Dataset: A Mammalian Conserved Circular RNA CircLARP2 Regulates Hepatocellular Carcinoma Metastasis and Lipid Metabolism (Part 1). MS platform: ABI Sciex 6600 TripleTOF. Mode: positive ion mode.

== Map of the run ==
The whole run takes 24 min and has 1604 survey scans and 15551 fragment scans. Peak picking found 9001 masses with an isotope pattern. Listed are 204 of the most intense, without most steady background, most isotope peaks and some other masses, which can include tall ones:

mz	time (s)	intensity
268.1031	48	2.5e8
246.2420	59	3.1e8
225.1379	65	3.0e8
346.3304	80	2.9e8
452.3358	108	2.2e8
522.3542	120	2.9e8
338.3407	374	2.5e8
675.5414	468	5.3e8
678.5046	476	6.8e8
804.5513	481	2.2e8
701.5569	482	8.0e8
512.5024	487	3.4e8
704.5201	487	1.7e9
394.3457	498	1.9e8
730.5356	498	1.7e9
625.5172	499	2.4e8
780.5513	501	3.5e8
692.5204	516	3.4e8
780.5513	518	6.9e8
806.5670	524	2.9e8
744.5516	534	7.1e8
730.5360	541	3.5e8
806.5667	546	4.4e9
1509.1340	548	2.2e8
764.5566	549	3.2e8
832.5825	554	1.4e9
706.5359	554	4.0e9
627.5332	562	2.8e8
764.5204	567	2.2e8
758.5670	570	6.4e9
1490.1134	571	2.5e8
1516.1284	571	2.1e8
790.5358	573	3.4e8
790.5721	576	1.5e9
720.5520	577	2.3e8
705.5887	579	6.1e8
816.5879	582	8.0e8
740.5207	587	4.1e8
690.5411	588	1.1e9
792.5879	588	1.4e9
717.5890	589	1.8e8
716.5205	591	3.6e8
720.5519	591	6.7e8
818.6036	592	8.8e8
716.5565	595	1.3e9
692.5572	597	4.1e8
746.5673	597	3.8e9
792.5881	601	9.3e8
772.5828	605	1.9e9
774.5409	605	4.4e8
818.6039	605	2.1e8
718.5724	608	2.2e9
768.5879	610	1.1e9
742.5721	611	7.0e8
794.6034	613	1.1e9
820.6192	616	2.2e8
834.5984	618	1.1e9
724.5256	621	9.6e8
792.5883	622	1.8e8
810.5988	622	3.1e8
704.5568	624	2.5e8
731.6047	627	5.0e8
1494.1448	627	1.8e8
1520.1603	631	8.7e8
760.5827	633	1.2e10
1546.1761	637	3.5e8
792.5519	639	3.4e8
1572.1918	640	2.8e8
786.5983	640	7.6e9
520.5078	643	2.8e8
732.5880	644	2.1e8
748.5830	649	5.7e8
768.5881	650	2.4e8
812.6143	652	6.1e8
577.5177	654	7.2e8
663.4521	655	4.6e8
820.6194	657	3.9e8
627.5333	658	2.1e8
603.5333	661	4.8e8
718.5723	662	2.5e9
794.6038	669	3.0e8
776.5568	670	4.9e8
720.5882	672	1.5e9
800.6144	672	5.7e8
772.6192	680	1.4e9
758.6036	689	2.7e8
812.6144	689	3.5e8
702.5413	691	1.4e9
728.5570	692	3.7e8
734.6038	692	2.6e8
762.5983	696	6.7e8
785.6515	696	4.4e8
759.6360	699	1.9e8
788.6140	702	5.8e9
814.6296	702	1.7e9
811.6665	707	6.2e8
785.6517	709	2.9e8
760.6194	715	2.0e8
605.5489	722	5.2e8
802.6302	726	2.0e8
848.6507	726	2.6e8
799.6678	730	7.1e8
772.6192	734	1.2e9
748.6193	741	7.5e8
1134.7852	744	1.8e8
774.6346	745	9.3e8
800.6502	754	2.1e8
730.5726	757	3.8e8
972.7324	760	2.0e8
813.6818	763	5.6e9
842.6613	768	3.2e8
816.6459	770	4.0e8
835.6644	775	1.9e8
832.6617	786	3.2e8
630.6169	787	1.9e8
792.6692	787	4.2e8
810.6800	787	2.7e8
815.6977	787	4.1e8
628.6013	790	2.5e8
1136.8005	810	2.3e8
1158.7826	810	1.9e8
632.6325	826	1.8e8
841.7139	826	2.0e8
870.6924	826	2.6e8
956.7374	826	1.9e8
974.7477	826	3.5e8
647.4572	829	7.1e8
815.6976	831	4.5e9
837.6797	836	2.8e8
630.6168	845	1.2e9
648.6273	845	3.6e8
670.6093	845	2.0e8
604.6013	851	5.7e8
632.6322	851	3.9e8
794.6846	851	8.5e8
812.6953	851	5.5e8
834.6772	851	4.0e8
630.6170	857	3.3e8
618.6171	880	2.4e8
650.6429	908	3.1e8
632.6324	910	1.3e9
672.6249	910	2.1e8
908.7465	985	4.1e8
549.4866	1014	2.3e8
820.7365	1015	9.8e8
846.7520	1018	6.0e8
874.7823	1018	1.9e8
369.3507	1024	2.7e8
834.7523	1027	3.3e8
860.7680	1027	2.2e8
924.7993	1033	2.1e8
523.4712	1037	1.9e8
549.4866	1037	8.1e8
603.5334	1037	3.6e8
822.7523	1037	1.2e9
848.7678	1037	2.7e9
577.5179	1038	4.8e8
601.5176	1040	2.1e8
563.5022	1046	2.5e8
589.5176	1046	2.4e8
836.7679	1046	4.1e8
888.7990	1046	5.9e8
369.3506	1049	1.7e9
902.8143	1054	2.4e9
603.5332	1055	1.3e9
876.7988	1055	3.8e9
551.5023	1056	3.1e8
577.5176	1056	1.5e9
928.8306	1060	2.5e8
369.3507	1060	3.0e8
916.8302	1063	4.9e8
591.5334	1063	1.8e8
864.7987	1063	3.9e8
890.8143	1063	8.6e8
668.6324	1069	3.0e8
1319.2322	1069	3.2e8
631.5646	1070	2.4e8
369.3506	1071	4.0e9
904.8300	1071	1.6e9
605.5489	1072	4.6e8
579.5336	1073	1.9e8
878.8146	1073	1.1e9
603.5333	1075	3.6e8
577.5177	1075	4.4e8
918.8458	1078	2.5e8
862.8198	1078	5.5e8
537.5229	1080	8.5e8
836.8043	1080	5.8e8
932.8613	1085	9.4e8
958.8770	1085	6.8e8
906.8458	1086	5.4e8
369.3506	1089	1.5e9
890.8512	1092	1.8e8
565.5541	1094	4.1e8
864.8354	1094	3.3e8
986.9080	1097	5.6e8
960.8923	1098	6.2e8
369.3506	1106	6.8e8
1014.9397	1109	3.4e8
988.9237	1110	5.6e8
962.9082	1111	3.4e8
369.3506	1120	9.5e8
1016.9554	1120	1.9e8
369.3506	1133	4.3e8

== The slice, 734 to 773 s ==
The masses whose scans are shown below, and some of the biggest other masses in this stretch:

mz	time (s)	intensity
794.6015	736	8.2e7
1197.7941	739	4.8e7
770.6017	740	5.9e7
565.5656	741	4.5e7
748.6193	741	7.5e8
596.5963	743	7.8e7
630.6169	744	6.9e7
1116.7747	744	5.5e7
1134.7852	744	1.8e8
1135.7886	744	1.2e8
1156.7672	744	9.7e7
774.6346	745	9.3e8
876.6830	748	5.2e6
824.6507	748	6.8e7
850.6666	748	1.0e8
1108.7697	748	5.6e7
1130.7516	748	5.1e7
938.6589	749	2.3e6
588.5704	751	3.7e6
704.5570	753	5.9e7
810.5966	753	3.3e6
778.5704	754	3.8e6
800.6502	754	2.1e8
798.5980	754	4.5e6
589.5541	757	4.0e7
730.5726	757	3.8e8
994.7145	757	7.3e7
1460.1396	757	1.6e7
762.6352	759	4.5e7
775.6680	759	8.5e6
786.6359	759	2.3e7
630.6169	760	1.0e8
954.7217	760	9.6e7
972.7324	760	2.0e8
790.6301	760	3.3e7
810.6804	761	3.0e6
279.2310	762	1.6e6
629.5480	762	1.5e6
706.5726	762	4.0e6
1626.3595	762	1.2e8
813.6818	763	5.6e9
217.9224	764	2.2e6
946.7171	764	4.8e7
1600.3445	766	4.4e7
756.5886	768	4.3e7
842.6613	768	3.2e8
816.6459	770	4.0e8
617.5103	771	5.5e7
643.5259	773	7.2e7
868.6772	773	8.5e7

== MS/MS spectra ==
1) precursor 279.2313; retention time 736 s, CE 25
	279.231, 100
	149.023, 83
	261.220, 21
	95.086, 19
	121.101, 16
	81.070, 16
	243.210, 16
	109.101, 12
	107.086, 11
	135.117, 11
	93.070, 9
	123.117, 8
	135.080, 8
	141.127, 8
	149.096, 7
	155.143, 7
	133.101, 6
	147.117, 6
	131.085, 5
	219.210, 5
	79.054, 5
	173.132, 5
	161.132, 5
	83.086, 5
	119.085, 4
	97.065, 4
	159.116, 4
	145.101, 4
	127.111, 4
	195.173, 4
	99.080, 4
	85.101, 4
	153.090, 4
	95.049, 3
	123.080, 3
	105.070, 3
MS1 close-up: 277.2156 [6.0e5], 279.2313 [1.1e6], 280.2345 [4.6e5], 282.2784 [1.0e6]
The ion is C18H31O2+. Confidence 0.99.
Peak assignments:
- 279.231 precursor
- 243.210 C18H27+
- 219.210 C16H27+
- 161.132 C12H17+
- 155.143 C10H19O+
- 153.090 C9H13O2+
- 149.096 C10H13O+
- 147.117 C11H15+
- 145.101 C11H13+
- 141.127 C9H17O+
- 135.117 C10H15+
- 135.080 C9H11O+
- 133.101 C10H13+
- 131.085 C10H11+
- 127.111 C8H15O+
- 123.117 C9H15+
- 123.080 C8H11O+
- 121.101 C9H13+
- 119.085 C9H11+
- 109.101 C8H13+
- 107.086 C8H11+
- 105.070 C8H9+
- 99.080 C6H11O+
- 97.065 C6H9O+
- 95.086 C7H11+
- 95.049 C6H7O+
- 93.070 C7H9+
- 85.101 C6H13+
- 83.086 C6H11+
- 81.070 C6H9+
- 79.054 C6H7+

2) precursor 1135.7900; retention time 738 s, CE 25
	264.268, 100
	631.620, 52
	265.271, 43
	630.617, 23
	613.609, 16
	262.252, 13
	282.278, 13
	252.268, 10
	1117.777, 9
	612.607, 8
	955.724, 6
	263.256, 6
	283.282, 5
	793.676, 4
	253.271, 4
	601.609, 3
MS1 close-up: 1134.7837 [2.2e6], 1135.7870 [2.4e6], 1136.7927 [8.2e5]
Tentatively CCCCCCCCCCCCCCCCC=CCCC=CC(O)C(COC1OC(CO)C(OC2OC(CO)C(OC3OC(CO)C(O)C(O)C3O)C(O)C2O)C(O)C1O)NC(=O)CCCCCCCCCCCCCCCC or a related isomer (C60H111NO18, [M+H]+). Confidence 0.52. Likely class: Sphingolipids. What was isolated is the M+1 isotope of that ion.

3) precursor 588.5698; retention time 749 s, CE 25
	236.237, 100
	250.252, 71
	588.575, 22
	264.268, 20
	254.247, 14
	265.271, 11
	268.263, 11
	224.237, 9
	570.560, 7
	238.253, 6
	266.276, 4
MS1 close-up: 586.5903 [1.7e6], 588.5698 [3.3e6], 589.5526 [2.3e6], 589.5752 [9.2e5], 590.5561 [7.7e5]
Tentative composition C39H74NO2+. Confidence 0.59.
Peak assignments:
- 588.575 precursor
- 570.560 C39H72NO+
- 268.263 C17H34NO+
- 264.268 C18H34N+
- 254.247 C16H32NO+
- 250.252 C17H32N+
- 238.253 C16H32N+
- 236.237 C16H30N+
- 224.237 C15H30N+

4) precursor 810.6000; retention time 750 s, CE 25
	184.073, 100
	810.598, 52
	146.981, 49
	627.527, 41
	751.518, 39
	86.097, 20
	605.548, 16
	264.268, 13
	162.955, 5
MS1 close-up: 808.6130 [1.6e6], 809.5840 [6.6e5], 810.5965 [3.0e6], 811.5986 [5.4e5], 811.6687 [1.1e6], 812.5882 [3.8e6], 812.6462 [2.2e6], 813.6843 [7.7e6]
The ion is C44H86NNaO8P+. Confidence 0.95. Likely class: Glycerophospholipids.
Peak assignments:
- 810.598 precursor
- 605.548 C37H74NaO4+
- 264.268 C18H34N+
- 146.981 C2H5NaO4P+
- 86.097 C5H12N+

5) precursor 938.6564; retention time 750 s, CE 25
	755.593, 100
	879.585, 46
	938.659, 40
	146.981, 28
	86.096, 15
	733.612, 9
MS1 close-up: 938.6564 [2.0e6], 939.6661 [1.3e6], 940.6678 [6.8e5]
Likely formula C54H94NO8P ([M+Na]+, ion C54H94NNaO8P+). Confidence 0.95. Likely class: Glycerophospholipids.
Peak assignments:
- 938.659 precursor
- 755.593 C42H85NaO7P+
- 146.981 C2H5NaO4P+
- 86.096 C5H12N+

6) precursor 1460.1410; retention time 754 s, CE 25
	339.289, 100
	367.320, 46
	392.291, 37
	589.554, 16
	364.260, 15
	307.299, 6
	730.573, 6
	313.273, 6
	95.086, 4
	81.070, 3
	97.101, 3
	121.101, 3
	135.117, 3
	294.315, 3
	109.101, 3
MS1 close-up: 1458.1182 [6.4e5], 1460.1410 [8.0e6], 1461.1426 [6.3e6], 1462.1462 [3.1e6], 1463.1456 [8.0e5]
Likely the lipid PE O-36:2 (C41H80NO7P, [2M+H]+). Another ion of the same compound would help confirm this. Confidence 0.84.
Peak assignments:
- 392.291 C20H43NO4P+
- 367.320 C23H43O3+
- 364.260 C18H39NO4P+
- 339.289 C21H39O3+
- 313.273 C19H37O3+
- 307.299 C21H39O+
- 95.086 C7H11+

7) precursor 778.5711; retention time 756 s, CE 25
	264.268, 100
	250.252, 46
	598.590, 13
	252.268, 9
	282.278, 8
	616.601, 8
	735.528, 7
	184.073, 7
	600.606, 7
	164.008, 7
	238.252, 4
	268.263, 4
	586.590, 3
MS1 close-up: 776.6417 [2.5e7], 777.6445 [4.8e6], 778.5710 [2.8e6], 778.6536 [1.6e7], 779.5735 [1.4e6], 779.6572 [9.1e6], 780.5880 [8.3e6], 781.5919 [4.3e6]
[M+Na]+ of PE O-38:3, C43H82NO7P. Another ion of the same compound would help confirm this. Confidence 0.90.
Peak assignments:
- 598.590 C39H77NNaO+
- 282.278 C18H36NO+
- 268.263 C17H34NO+
- 264.268 C18H34N+
- 252.268 C17H34N+
- 250.252 C17H32N+
- 164.008 C2H8NNaO4P+

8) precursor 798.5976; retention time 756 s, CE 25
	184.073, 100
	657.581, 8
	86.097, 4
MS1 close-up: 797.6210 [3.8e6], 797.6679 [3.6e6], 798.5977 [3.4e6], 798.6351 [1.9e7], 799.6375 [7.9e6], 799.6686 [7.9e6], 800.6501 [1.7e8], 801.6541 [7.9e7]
The ion is C45H85NO8P+. Confidence 1.00. Likely class: Glycerophospholipids.
Peak assignments:
- 657.581 C43H77O4+
- 184.073 C5H15NO4P+

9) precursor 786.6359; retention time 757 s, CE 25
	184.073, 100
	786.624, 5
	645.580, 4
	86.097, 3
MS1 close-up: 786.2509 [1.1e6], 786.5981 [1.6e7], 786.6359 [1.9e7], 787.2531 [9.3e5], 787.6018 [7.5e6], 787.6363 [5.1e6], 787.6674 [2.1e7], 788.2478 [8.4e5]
Likely formula C45H88NO7P ([M+H]+, ion C45H89NO7P+). Confidence 0.91. Likely class: Glycerophospholipids.
Peak assignments:
- 184.073 C5H15NO4P+

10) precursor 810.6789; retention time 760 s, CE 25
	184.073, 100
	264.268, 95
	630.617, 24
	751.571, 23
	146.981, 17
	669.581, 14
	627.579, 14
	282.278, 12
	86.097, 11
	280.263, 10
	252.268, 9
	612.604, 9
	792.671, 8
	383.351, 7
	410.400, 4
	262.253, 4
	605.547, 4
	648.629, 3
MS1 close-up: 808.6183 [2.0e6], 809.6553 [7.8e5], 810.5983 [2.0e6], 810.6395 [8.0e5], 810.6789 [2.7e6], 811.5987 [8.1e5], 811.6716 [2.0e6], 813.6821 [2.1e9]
By mass alone: 86.097 C5H12N+. No formula scored well. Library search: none. The spectrum may be mixed.

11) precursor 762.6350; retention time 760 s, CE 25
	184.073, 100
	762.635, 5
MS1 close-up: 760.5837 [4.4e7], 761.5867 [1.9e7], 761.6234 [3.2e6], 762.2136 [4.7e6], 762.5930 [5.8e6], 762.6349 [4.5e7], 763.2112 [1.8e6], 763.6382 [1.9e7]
The ion is C43H89NO7P+. Confidence 0.97.
Peak assignments:
- 762.635 precursor
- 184.073 C5H15NO4P+

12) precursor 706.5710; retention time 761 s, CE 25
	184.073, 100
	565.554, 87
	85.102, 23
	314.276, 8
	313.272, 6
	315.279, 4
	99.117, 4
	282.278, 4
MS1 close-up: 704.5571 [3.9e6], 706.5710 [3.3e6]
The ion is C39H81NO7P+. Confidence 1.00. Likely class: Glycerophospholipids.
Peak assignments:
- 565.554 C37H73O3+
- 282.278 C18H36NO+
- 184.073 C5H15NO4P+
- 99.117 C7H15+
- 85.102 C6H13+

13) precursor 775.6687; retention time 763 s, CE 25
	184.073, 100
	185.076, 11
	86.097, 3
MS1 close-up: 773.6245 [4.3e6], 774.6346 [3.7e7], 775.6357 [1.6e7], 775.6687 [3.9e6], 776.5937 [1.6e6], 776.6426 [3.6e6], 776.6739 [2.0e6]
Likely formula C44H91N2O6P ([M+H]+, ion C44H92N2O6P+). Confidence 0.99. Likely class: Sphingolipids.
Peak assignments:
- 184.073 C5H15NO4P+

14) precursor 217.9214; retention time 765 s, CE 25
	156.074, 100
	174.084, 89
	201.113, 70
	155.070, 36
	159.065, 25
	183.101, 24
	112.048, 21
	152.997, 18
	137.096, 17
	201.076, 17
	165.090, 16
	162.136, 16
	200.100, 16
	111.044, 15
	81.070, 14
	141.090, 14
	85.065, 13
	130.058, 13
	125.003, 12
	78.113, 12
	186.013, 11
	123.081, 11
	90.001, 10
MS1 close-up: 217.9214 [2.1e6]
No formula scored well. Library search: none.

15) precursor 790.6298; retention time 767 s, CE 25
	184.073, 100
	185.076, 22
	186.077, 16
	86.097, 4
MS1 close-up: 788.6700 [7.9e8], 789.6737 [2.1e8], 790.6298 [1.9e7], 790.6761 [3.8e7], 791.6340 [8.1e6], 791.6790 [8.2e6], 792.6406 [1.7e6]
The ion is C44H89NO8P+. Confidence 1.00. Likely class: Glycerophospholipids.
Peak assignments:
- 184.073 C5H15NO4P+

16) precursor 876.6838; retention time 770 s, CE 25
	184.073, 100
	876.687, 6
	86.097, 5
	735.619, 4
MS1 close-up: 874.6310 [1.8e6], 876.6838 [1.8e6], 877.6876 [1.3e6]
[M+H]+ of PC O-44:6, C52H94NO7P (rule-based lipid annotation).
Peak assignments:
- 876.687 precursor
- 184.073 C5H15NO4P+
- 86.097 C5H12N+

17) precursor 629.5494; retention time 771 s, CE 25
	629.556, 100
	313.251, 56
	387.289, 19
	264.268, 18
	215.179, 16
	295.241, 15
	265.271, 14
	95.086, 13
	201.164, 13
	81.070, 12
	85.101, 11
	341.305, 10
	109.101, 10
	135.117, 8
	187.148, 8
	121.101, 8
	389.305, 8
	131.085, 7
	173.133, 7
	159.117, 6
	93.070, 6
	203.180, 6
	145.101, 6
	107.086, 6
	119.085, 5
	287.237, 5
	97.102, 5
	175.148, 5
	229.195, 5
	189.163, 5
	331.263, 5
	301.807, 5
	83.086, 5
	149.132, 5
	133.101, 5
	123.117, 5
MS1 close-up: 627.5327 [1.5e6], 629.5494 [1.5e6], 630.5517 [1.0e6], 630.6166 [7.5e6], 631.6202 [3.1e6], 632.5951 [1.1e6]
By mass alone: 173.133 C13H17+, 159.117 C12H15+, 149.132 C11H17+, 145.101 C11H13+, 135.117 C10H15+, 133.101 C10H13+, 131.085 C10H11+, 123.117 C9H15+, 121.101 C9H13+, 119.085 C9H11+, 109.101 C8H13+, 107.086 C8H11+, 97.102 C7H13+, 95.086 C7H11+, 93.070 C7H9+, 85.101 C6H13+, 83.086 C6H11+, 81.070 C6H9+. No formula scored well. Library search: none.

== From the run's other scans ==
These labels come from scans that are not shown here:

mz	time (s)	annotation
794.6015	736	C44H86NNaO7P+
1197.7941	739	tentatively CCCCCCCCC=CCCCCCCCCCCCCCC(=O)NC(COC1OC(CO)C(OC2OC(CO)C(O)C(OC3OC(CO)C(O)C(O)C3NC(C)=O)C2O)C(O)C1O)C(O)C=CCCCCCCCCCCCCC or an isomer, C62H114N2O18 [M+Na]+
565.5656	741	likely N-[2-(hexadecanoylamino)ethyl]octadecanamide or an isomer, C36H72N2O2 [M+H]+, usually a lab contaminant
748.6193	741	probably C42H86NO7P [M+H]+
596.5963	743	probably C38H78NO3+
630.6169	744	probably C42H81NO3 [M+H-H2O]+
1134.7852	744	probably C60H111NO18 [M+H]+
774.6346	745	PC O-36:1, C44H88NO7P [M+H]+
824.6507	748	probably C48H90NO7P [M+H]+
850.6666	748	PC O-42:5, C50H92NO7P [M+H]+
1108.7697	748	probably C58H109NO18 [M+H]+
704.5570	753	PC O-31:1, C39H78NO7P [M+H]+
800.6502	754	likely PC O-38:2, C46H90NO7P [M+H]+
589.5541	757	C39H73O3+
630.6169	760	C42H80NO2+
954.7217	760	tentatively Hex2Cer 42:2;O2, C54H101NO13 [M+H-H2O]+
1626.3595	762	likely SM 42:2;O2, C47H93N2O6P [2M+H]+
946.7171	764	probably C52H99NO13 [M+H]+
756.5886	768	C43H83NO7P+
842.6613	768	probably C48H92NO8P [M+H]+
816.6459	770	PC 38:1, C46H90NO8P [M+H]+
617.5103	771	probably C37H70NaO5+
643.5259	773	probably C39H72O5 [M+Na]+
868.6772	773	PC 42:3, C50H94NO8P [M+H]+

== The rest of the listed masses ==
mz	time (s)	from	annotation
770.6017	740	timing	probably [M+Na]+ of the molecule that gives 748.6193 (C42H86NO7P)
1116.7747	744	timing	probably [M+H-H2O]+ of the molecule that gives 1134.7852 (C60H111NO18)
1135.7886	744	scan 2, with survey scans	probably an isotope peak of 1134.7852
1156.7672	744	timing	probably [M+Na]+ of the molecule that gives 1134.7852 (C60H111NO18)
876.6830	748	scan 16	PC O-44:6, C52H94NO7P [M+H]+
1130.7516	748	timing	probably [M+Na]+ of the molecule that gives 1108.7697 (C58H109NO18)
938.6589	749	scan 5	probably C54H94NO8P [M+Na]+
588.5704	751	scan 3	tentatively C39H74NO2+
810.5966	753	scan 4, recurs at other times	C44H86NNaO8P+ (perhaps background, or a peak's tail)
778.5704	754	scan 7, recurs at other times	likely PE O-38:3, C43H82NO7P [M+Na]+ (perhaps background, or a peak's tail)
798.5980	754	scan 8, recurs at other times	C45H85NO8P+ (perhaps background, or a peak's tail)
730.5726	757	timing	probably [M+H]+ of the molecule that gives 1460.1396 (likely PE O-36:2)
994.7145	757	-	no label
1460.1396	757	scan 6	likely PE O-36:2, C41H80NO7P [2M+H]+
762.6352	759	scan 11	C43H89NO7P+
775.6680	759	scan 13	probably C44H91N2O6P [M+H]+
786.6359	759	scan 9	probably C45H88NO7P [M+H]+
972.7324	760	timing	probably [M+H]+ of the molecule that gives 954.7217 (tentatively Hex2Cer 42:2;O2)
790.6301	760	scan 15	C44H89NO8P+
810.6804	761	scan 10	no label
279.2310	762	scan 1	C18H31O2+
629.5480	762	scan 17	no label
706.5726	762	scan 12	C39H81NO7P+
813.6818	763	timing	probably [M+H]+ of the molecule that gives 1626.3595 (likely SM 42:2;O2)
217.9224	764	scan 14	no label
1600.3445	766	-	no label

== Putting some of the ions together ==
- At 741 s, 2 masses probably come from one molecule, C42H86NO7P: 748.6193 [M+H]+ and 770.6017 [M+Na]+.
- At 744 s, 3 masses probably come from one molecule, C60H111NO18: 1134.7852 [M+H]+, 1156.7672 [M+Na]+ and 1116.7747 [M+H-H2O]+.
- At 748 s, 2 masses probably come from one molecule, C58H109NO18: 1108.7697 [M+H]+ and 1130.7516 [M+Na]+.
- At 757 s, 2 masses probably come from one molecule, likely PE O-36:2 (C41H80NO7P): 1460.1396 [2M+H]+ and 730.5726 [M+H]+.
- At 760 s, 2 masses probably come from one molecule, tentatively Hex2Cer 42:2;O2 (C54H101NO13): 954.7217 [M+H-H2O]+ and 972.7324 [M+H]+.
- At 762 s, 2 masses probably come from one molecule, likely SM 42:2;O2 (C47H93N2O6P): 1626.3595 [2M+H]+ and 813.6818 [M+H]+.